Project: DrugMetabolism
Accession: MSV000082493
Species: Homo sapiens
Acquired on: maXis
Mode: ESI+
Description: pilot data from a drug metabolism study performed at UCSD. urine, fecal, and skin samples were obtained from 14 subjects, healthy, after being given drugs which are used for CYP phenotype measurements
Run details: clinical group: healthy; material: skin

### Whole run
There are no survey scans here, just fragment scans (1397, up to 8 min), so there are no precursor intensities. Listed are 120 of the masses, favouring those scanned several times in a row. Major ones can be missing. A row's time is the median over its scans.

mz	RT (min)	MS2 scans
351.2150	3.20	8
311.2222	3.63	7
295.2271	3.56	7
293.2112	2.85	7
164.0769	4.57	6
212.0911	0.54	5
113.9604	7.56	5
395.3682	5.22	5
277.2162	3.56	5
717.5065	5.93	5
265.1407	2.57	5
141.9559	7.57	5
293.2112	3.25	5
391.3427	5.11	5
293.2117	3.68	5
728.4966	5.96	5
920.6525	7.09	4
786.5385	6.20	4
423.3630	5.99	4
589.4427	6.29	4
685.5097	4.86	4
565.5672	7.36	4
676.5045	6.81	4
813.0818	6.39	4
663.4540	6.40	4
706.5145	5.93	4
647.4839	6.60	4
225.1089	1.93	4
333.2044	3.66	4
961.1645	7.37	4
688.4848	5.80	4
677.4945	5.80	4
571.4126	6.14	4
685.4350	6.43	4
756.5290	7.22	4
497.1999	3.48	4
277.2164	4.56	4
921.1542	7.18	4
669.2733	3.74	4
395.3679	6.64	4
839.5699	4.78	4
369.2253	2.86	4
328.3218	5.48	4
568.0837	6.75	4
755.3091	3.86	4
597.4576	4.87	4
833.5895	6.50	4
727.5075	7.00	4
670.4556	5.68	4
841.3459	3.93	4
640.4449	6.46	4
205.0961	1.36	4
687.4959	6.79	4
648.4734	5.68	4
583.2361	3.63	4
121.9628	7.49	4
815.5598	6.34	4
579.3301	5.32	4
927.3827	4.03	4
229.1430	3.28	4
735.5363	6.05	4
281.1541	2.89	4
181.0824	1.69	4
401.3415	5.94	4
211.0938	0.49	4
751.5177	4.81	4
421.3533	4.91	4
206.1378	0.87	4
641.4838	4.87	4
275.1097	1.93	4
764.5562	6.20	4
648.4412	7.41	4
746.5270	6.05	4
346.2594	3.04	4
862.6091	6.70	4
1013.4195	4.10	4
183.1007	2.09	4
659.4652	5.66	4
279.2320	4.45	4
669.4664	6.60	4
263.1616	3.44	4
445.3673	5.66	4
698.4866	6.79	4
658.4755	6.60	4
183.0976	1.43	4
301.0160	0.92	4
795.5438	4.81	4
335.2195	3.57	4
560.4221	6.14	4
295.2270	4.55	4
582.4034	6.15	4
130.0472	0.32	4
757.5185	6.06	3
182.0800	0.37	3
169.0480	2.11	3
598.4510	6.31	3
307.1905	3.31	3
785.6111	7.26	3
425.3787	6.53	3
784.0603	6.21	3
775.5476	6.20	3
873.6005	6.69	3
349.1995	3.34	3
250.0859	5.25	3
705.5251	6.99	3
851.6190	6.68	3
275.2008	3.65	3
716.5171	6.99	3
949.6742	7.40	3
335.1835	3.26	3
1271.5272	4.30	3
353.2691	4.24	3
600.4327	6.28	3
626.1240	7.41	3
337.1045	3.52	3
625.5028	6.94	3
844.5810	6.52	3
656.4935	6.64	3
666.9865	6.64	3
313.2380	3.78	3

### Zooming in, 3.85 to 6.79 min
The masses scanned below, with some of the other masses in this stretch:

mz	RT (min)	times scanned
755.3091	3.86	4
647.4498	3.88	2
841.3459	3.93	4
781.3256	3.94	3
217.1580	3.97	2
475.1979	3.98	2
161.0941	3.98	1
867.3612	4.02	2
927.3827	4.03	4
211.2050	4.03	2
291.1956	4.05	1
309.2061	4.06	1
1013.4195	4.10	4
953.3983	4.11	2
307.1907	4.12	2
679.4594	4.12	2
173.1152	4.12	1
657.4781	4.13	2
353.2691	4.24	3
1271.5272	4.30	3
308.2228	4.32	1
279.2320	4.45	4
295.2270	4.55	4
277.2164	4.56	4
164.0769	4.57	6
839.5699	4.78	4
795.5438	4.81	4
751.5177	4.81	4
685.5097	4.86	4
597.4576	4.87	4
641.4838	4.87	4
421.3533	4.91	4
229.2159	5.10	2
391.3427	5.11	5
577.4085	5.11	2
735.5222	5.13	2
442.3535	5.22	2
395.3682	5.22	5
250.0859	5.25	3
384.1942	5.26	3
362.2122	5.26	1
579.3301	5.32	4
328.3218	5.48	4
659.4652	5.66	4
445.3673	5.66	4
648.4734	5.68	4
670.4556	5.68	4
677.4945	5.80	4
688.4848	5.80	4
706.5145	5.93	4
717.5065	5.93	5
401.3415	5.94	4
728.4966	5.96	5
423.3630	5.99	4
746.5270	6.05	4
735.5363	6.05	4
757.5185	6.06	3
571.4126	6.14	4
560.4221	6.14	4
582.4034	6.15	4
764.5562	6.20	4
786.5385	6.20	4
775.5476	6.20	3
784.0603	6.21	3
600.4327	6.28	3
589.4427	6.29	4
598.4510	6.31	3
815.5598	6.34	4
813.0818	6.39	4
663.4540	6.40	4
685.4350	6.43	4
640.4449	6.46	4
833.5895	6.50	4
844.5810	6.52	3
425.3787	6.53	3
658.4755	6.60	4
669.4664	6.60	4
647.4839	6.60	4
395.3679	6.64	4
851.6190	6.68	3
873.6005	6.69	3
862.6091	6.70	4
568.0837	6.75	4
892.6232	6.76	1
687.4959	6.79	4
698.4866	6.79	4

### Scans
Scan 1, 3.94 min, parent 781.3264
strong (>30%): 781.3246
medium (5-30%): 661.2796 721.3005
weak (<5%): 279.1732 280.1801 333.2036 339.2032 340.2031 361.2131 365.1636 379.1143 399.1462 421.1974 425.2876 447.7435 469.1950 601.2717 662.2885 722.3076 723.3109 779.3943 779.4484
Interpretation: Ion formula probably C36H54NaO17+. Confidence 0.59.
Peak assignments:
  781.3246 = C36H54NaO17+ (precursor)
  723.3109 = C34H52NaO15+ (C2H2O2 lost)
  721.3005 = C34H50NaO15+ (C2H4O2 lost)

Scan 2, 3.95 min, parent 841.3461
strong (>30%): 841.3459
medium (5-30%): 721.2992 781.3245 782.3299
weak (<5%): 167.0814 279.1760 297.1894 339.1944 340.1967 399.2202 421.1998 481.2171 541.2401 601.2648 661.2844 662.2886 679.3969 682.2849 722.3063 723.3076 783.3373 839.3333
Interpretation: Mass differences fit C2H4O2 to 781.3245, C6H12O6 to 661.2844.

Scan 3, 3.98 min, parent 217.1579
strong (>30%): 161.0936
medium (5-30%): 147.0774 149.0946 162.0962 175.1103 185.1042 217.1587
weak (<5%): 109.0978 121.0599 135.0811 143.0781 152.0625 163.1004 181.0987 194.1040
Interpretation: Mass differences fit C3H6 to 175.1103, C4H8 to 161.0936.

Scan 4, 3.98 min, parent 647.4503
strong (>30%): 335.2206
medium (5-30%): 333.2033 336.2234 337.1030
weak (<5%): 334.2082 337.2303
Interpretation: Ion formula probably C36H64NaO8+. Confidence 0.80.

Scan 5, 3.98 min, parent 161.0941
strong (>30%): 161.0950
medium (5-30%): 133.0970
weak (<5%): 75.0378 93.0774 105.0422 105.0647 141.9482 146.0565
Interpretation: Composition C11H13O+; not identified further. Possibly formed in the source.

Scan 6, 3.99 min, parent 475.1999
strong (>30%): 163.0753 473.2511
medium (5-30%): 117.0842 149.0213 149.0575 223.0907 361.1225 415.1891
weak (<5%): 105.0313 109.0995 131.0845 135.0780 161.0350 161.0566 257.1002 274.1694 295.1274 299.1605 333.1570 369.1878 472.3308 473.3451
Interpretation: Ion formula probably C25H31O9+. A better scan would help confirm this.

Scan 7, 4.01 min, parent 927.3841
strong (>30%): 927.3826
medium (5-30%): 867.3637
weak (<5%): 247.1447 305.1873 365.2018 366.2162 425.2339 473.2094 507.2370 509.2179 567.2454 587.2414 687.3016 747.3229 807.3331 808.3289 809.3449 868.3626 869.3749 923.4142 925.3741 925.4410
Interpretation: Mass differences fit C2H4O2 to 867.3637, C6H12O6 to 747.3229.

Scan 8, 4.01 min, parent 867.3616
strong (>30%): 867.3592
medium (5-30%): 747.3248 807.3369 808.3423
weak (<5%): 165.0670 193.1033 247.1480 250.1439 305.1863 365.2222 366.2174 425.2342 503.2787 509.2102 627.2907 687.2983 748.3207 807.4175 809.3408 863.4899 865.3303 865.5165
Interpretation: Ion formula probably C40H60NaO19+. Confidence 0.57.
Peak assignments:
  867.3592 = C40H60NaO19+ (precursor)
  807.3369 = C38H56NaO17+ (C2H4O2 lost)
  747.3248 = C38H51O15+
  687.2983 = C34H48NaO13+ (C6H12O6 lost)
  627.2907 = C29H48NaO13+
  247.1480 = C19H19+

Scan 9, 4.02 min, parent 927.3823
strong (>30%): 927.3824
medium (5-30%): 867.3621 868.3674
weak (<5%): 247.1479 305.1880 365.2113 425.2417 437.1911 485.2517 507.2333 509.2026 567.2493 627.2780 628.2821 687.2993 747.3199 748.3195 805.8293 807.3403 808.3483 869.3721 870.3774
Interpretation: Mass differences fit C2H4O2 to 867.3621, C6H12O6 to 747.3199.

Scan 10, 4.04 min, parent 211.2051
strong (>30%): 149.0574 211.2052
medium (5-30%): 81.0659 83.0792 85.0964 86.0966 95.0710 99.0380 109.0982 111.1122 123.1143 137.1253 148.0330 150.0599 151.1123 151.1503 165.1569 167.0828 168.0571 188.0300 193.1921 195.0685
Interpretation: Ion formula probably C14H27O+. A better scan would help confirm this. Much of the strong signal is not assigned to this ion.

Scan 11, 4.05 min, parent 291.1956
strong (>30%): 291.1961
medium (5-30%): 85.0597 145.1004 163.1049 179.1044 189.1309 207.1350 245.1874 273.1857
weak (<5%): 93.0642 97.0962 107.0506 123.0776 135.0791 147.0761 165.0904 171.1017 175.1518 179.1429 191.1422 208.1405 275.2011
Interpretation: Composition C18H27O3+; not identified further. Confidence 0.97.
Peak assignments:
  291.1961 = C18H27O3+ (precursor)
  273.1857 = C18H25O2+ (H2O lost)
  245.1874 = C17H25O+ (CH2O2 lost)
  207.1350 = C13H19O2+ (C5H8O lost)
  191.1422 = C13H19O+ (C5H8O2 lost)
  179.1429 = C12H19O+ (C6H8O2 lost)
  179.1044 = C11H15O2+ (C7H12O lost)
  171.1017 = C9H15O3+ (C9H12 lost)
  165.0904 = C10H13O2+ (C8H14O lost)
  145.1004 = C11H13+ (C7H14O3 lost)
  135.0791 = C9H11O+ (C9H16O2 lost)

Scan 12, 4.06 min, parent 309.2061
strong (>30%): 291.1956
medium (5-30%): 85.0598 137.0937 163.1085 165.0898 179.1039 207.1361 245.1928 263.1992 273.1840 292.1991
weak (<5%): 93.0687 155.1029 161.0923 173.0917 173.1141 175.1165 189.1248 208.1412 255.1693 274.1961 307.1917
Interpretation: Ion C18H29O4+, likely [M+H]+ of C18H28O4; structure open. Confidence 0.79.
Peak assignments:
  291.1956 = C18H27O3+ (H2O lost)
  273.1840 = C18H25O2+ (2 H2O lost)
  263.1992 = C17H27O2+ (CH2O2 lost)
  207.1361 = C13H19O2+ (C5H10O2 lost)
  189.1248 = C13H17O+ (C5H12O3 lost)
  179.1039 = C11H15O2+ (C7H14O2 lost)
  165.0898 = C10H13O2+ (C8H16O2 lost)

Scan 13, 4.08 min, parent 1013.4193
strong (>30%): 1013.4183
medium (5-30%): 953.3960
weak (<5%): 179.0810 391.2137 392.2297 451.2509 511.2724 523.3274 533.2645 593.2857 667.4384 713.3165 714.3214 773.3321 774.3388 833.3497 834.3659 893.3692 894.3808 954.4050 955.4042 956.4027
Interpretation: Ion formula probably C46H70NaO23+. A better scan would help confirm this. Confidence 0.72.
Peak assignments:
  833.3497 = C40H58NaO17+ (C6H12O6 lost)
  593.2857 = C29H46NaO11+
  391.2137 = C22H31O6+

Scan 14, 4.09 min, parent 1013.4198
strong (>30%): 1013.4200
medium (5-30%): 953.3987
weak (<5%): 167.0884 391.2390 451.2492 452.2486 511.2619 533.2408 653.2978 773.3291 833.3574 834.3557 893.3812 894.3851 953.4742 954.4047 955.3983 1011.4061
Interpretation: Ion formula probably C46H70NaO23+. A better scan would help confirm this. Confidence 0.71.

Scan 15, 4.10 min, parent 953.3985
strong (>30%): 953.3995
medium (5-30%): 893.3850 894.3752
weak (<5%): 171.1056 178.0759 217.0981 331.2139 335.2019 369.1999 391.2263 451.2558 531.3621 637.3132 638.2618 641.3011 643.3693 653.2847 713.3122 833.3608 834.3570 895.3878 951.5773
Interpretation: Ion formula probably C44H66NaO21+. A better scan would help confirm this. Confidence 0.79.
Peak assignments:
  953.3995 = C44H66NaO21+ (precursor)
  893.3850 = C44H61O19+
  369.1999 = C21H30NaO4+

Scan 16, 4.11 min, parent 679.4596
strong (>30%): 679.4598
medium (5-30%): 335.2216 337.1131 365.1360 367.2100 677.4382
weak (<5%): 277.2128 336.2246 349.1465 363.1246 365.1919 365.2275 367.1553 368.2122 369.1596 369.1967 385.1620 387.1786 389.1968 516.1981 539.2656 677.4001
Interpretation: Ion formula probably C33H68NaO12+. Another ion of the same compound would help confirm this.

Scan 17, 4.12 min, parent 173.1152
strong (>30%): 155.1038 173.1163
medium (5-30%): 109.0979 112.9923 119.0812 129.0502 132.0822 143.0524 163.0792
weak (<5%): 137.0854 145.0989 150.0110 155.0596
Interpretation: Mass differences fit H2O to 155.1038, CH2O2 + H2O to 109.0979.

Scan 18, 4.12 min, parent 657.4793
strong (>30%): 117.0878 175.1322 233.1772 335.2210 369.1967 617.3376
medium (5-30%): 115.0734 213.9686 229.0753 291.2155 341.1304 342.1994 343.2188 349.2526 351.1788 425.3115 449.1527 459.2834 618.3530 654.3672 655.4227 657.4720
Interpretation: Ion formula probably C33H69O12+. A better scan would help confirm this. Much of the strong signal is not assigned to this ion.

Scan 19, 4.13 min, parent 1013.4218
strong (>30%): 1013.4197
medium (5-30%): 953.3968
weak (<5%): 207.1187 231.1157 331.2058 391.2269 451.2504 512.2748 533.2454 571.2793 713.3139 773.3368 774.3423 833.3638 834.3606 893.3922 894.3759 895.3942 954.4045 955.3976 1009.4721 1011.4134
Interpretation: Ion formula probably C46H70NaO23+. A better scan would help confirm this. Confidence 0.72.
Peak assignments:
  571.2793 = C30H44NaO9+

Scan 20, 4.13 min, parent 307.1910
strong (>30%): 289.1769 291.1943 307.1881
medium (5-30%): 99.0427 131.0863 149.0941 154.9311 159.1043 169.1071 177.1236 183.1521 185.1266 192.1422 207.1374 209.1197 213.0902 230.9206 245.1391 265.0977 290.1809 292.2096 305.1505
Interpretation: Ion formula probably C18H27O4+.

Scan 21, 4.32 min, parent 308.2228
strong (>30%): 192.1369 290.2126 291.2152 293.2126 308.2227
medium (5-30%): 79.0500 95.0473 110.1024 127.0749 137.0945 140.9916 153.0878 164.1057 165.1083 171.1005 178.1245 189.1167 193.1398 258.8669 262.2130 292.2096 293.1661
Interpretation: Composition C18H30NO3+; not identified further. Confidence 0.91.
Possible structures for C18H29NO3 [M+H]+ (probability):
  10% O=C(O)CC1(CN2CC3(CCCCC3)CC2=O)CCCCC1
  90% none of these
Peak assignments:
  308.2227 = C18H30NO3+ (precursor)
  290.2126 = C18H28NO2+ (H2O lost)
  262.2130 = C17H28NO+ (CH2O2 lost)
  192.1369 = C12H18NO+ (C6H12O2 lost)
  171.1005 = C9H15O3+ (C9H15N lost)
  164.1057 = C10H14NO+ (C8H16O2 lost)
  137.0945 = C9H13O+ (C9H17NO2 lost)
  127.0749 = C7H11O2+ (C11H19NO lost)
  95.0473 = C6H7O+

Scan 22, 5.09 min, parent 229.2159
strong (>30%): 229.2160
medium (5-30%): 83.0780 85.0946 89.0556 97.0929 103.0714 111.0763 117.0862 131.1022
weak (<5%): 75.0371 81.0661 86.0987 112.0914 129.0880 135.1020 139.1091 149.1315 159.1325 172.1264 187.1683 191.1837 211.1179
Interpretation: Ion formula probably C14H29O2+.

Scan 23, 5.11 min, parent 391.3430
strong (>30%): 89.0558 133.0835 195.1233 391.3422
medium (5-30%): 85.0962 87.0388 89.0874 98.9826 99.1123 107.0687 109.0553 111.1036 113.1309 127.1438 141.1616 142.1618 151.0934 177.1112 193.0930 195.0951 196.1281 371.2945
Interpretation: Ion formula probably C22H47O5+. A better scan would help confirm this.

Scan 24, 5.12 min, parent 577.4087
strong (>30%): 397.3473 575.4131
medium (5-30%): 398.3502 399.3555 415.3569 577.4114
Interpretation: Ion formula probably C34H57O7+. A better scan would help confirm this.

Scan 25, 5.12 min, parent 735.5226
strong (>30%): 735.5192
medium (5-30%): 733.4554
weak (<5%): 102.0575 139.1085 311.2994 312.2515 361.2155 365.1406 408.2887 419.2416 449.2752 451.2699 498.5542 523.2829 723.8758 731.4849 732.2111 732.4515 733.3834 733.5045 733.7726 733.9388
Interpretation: Ion formula probably C37H76NaO12+. Another ion of the same compound would help confirm this.

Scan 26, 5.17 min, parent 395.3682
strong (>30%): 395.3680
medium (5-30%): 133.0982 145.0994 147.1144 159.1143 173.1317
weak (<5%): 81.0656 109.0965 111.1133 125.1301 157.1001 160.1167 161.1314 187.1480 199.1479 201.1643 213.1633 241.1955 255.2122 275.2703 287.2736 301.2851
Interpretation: Ion formula probably C29H47+. Confidence 0.88. Class: Steroids and steroid derivatives.
Possible structures (probability):
  19% Ikshusterol, CCC(CCC(C)C1CCC2C3C(O)C=C4CC(O)CCC4(C)C3CCC12C)C(C)C as [M+H-2H2O]+
  4% Stigmast-4-ene-3,6-diol, CCC(CCC(C)C1CCC2C3CC(O)C4=CC(O)CCC4(C)C3CCC12C)C(C)C as [M+H-2H2O]+
  4% CCC(CCC(C)C1CCC2C3C=CC4=CC=CCC4(C)C3CCC12C)C(C)C as [M+H]+
  73% none of these
Peak assignments:
  395.3680 = C29H47+ (precursor)
  301.2851 = C22H37+ (C7H10 lost)
  287.2736 = C21H35+ (C8H12 lost)
  275.2703 = C20H35+ (C9H12 lost)
  255.2122 = C19H27+ (C10H20 lost)
  241.1955 = C18H25+ (C11H22 lost)
  213.1633 = C16H21+ (C13H26 lost)
  201.1643 = C15H21+ (C14H26 lost)
  199.1479 = C15H19+ (C14H28 lost)
  187.1480 = C14H19+
  173.1317 = C13H17+
  161.1314 = C12H17+
  157.1001 = C12H13+
  147.1144 = C11H15+
  145.0994 = C11H13+

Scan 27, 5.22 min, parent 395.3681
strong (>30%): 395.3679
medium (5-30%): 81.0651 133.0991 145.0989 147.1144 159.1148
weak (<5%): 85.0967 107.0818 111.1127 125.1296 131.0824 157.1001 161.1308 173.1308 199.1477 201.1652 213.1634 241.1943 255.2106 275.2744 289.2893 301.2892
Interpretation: Ion formula probably C29H47+. Confidence 0.88. Class: Steroids and steroid derivatives.
Possible structures (probability):
  19% Ikshusterol, CCC(CCC(C)C1CCC2C3C(O)C=C4CC(O)CCC4(C)C3CCC12C)C(C)C as [M+H-2H2O]+
  4% Stigmast-4-ene-3,6-diol, CCC(CCC(C)C1CCC2C3CC(O)C4=CC(O)CCC4(C)C3CCC12C)C(C)C as [M+H-2H2O]+
  4% CCC(CCC(C)C1CCC2C3C=CC4=CC=CCC4(C)C3CCC12C)C(C)C as [M+H]+
  73% none of these
Peak assignments:
  395.3679 = C29H47+ (precursor)
  301.2892 = C22H37+ (C7H10 lost)
  289.2893 = C21H37+ (C8H10 lost)
  275.2744 = C20H35+ (C9H12 lost)
  255.2106 = C19H27+ (C10H20 lost)
  241.1943 = C18H25+ (C11H22 lost)
  213.1634 = C16H21+ (C13H26 lost)
  199.1477 = C15H19+ (C14H28 lost)
  173.1308 = C13H17+
  161.1308 = C12H17+
  159.1148 = C12H15+
  157.1001 = C12H13+
  145.0989 = C11H13+
  133.0991 = C10H13+

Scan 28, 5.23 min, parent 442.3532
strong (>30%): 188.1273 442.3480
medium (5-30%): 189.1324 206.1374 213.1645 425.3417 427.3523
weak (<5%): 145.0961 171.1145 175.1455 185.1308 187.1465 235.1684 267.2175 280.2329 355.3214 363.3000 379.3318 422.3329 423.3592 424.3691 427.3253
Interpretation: Ion C25H48NO5+, likely [M+H]+ of C25H47NO5; structure open. Confidence 0.90. Class: Fatty Acyls. A better scan would help confirm this.
Peak assignments:
  442.3480 = C25H48NO5+ (precursor)
  213.1645 = C16H21+
  206.1374 = C9H20NO4+
  188.1273 = C9H18NO3+
  171.1145 = C13H15+

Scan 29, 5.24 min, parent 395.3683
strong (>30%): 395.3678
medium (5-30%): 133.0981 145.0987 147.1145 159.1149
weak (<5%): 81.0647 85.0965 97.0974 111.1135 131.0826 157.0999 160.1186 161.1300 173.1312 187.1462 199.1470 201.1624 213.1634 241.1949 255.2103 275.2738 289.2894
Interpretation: Ion formula probably C29H47+. Confidence 0.88. Class: Steroids and steroid derivatives.
Possible structures (probability):
  19% Ikshusterol, CCC(CCC(C)C1CCC2C3C(O)C=C4CC(O)CCC4(C)C3CCC12C)C(C)C as [M+H-2H2O]+
  4% Stigmast-4-ene-3,6-diol, CCC(CCC(C)C1CCC2C3CC(O)C4=CC(O)CCC4(C)C3CCC12C)C(C)C as [M+H-2H2O]+
  4% CCC(CCC(C)C1CCC2C3C=CC4=CC=CCC4(C)C3CCC12C)C(C)C as [M+H]+
  73% none of these
Peak assignments:
  395.3678 = C29H47+ (precursor)
  289.2894 = C21H37+ (C8H10 lost)
  275.2738 = C20H35+ (C9H12 lost)
  255.2103 = C19H27+ (C10H20 lost)
  241.1949 = C18H25+ (C11H22 lost)
  213.1634 = C16H21+ (C13H26 lost)
  201.1624 = C15H21+ (C14H26 lost)
  199.1470 = C15H19+ (C14H28 lost)
  187.1462 = C14H19+
  173.1312 = C13H17+
  161.1300 = C12H17+
  159.1149 = C12H15+
  157.0999 = C12H13+
  147.1145 = C11H15+

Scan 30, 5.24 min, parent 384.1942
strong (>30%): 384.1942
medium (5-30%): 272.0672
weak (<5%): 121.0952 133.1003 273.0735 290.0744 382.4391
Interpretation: [M+Na]+ of C24H27NO2; best candidate, uncertain: Octocrylene, CCCCC(CC)COC(=O)C(C#N)=C(c1ccccc1)c1ccccc1. A better scan would help confirm this. Confidence 0.68.
Possible structures for C24H27NO2 [M+Na]+ (probability):
  68% Octocrylene, CCCCC(CC)COC(=O)C(C#N)=C(c1ccccc1)c1ccccc1
  4% octan-2-yl 2-cyano-3,3-diphenylprop-2-enoate, CCCCCCC(C)OC(=O)C(C#N)=C(c1ccccc1)c1ccccc1
  28% none of these
Peak assignments:
  384.1942 = C24H27NNaO2+ (precursor)
  272.0672 = C16H11NNaO2+ (C8H16 lost)
  133.1003 = C10H13+

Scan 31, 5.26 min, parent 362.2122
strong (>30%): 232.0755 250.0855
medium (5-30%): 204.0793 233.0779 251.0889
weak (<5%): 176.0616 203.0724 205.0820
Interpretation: Elutes with scan 30, and together they fit one molecule, C24H27NO2, as [M+Na]+ there and [M+H]+ here. Octocrylene, C24H27NO2, [M+H]+, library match (level 2). SMILES CCCCC(CC)COC(=O)C(C#N)=C(c1ccccc1)c1ccccc1. Class: Benzene and substituted derivatives.
Peak assignments:
  250.0855 = C16H12NO2+ (C8H16 lost)
  232.0755 = C16H10NO+ (C8H18O lost)
  204.0793 = C15H10N+ (C9H18O2 lost)

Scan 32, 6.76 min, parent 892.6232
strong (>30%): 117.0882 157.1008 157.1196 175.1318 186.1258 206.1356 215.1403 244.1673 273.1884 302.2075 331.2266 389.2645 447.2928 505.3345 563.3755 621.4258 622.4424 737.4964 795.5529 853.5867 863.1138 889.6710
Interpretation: Fragments with one fitting formula: 157.1008 C12H13+.

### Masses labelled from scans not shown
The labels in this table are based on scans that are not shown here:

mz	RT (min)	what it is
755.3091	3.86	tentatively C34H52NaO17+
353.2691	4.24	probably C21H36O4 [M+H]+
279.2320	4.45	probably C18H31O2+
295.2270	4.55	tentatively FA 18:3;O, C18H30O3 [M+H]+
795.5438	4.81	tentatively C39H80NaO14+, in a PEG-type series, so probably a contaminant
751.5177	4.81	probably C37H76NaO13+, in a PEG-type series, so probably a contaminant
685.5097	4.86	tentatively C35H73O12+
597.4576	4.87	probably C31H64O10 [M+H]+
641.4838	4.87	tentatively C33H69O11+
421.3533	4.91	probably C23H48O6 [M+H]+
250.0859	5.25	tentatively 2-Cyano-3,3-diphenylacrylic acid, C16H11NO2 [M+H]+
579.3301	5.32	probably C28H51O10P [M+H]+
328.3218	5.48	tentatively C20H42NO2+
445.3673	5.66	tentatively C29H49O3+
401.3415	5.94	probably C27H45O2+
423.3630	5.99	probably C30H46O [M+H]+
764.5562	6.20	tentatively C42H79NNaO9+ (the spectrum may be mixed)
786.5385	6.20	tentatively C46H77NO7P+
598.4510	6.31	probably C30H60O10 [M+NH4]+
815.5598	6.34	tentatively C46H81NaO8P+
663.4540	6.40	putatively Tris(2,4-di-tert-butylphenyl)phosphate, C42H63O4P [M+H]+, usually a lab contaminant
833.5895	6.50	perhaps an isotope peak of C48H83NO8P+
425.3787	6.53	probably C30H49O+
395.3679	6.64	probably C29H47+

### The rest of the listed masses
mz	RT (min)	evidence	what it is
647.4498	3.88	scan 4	tentatively C36H64NaO8+
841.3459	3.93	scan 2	not assigned
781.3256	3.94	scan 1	tentatively C36H54NaO17+
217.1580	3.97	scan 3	not assigned
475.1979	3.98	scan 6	tentatively C25H31O9+
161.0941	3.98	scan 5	probably C11H13O+
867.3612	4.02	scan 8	tentatively C40H60NaO19+
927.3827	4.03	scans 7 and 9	not assigned
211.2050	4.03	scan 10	tentatively C14H27O+ (the spectrum may be mixed)
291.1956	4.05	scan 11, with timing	probably [M+H-H2O]+ of the molecule that gives 309.2061 (C18H28O4)
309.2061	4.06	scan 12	probably C18H28O4 [M+H]+
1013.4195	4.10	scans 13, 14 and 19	tentatively C46H70NaO23+
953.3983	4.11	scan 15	tentatively C44H66NaO21+
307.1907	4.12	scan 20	tentatively C18H27O4+
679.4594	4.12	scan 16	tentatively C33H68NaO12+
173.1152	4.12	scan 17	not assigned
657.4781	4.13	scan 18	tentatively C33H69O12+ (the spectrum may be mixed)
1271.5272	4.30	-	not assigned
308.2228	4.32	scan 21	C18H30NO3+
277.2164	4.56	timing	probably [M+H-H2O]+ of the molecule that gives 295.2270 (tentatively FA 18:3;O)
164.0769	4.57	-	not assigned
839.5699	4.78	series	probably a PEG-type polymer or detergent, in a series 44.026 Da apart in neutral mass
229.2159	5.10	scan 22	tentatively C14H29O2+
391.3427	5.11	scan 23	tentatively C22H47O5+
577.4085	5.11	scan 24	tentatively C34H57O7+
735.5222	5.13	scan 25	tentatively C37H76NaO12+
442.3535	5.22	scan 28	probably C25H47NO5 [M+H]+
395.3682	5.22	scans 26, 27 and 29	tentatively C29H47+
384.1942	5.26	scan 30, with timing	probably [M+Na]+ of the molecule that gives 362.2122 (putatively Octocrylene), usually a lab contaminant
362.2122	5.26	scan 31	putatively Octocrylene, C24H27NO2 [M+H]+, usually a lab contaminant
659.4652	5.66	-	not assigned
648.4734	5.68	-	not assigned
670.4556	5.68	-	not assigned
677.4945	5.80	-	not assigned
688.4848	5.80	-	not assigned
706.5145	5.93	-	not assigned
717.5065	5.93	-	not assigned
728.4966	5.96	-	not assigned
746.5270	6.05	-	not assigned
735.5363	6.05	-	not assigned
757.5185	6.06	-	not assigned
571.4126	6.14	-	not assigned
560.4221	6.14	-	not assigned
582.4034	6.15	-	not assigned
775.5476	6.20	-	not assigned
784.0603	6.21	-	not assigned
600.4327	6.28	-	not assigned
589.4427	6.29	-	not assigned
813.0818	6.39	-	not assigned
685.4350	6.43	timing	probably [M+Na]+ of the molecule that gives 663.4540 (putatively Tris(2,4-di-tert-butylphenyl)phosphate), usually a lab contaminant
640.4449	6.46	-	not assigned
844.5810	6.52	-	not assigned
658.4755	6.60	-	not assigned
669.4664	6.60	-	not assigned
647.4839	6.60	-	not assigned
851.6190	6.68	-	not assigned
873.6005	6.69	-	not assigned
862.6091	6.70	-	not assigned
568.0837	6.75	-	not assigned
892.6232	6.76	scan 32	not assigned
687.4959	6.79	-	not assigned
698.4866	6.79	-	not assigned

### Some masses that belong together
- At 4.06 min, 2 masses probably come from one molecule, C18H28O4: 309.2061 [M+H]+ and 291.1956 [M+H-H2O]+.
- At 4.55 min, 2 masses probably come from one molecule, tentatively FA 18:3;O (C18H30O3): 295.2270 [M+H]+ and 277.2164 [M+H-H2O]+.
- At 5.26 min, 2 masses probably come from one molecule, putatively Octocrylene (C24H27NO2), usually a lab contaminant: 362.2122 [M+H]+ and 384.1942 [M+Na]+.
- At 6.40 min, 2 masses probably come from one molecule, putatively Tris(2,4-di-tert-butylphenyl)phosphate (C42H63O4P), usually a lab contaminant: 663.4540 [M+H]+ and 685.4350 [M+Na]+.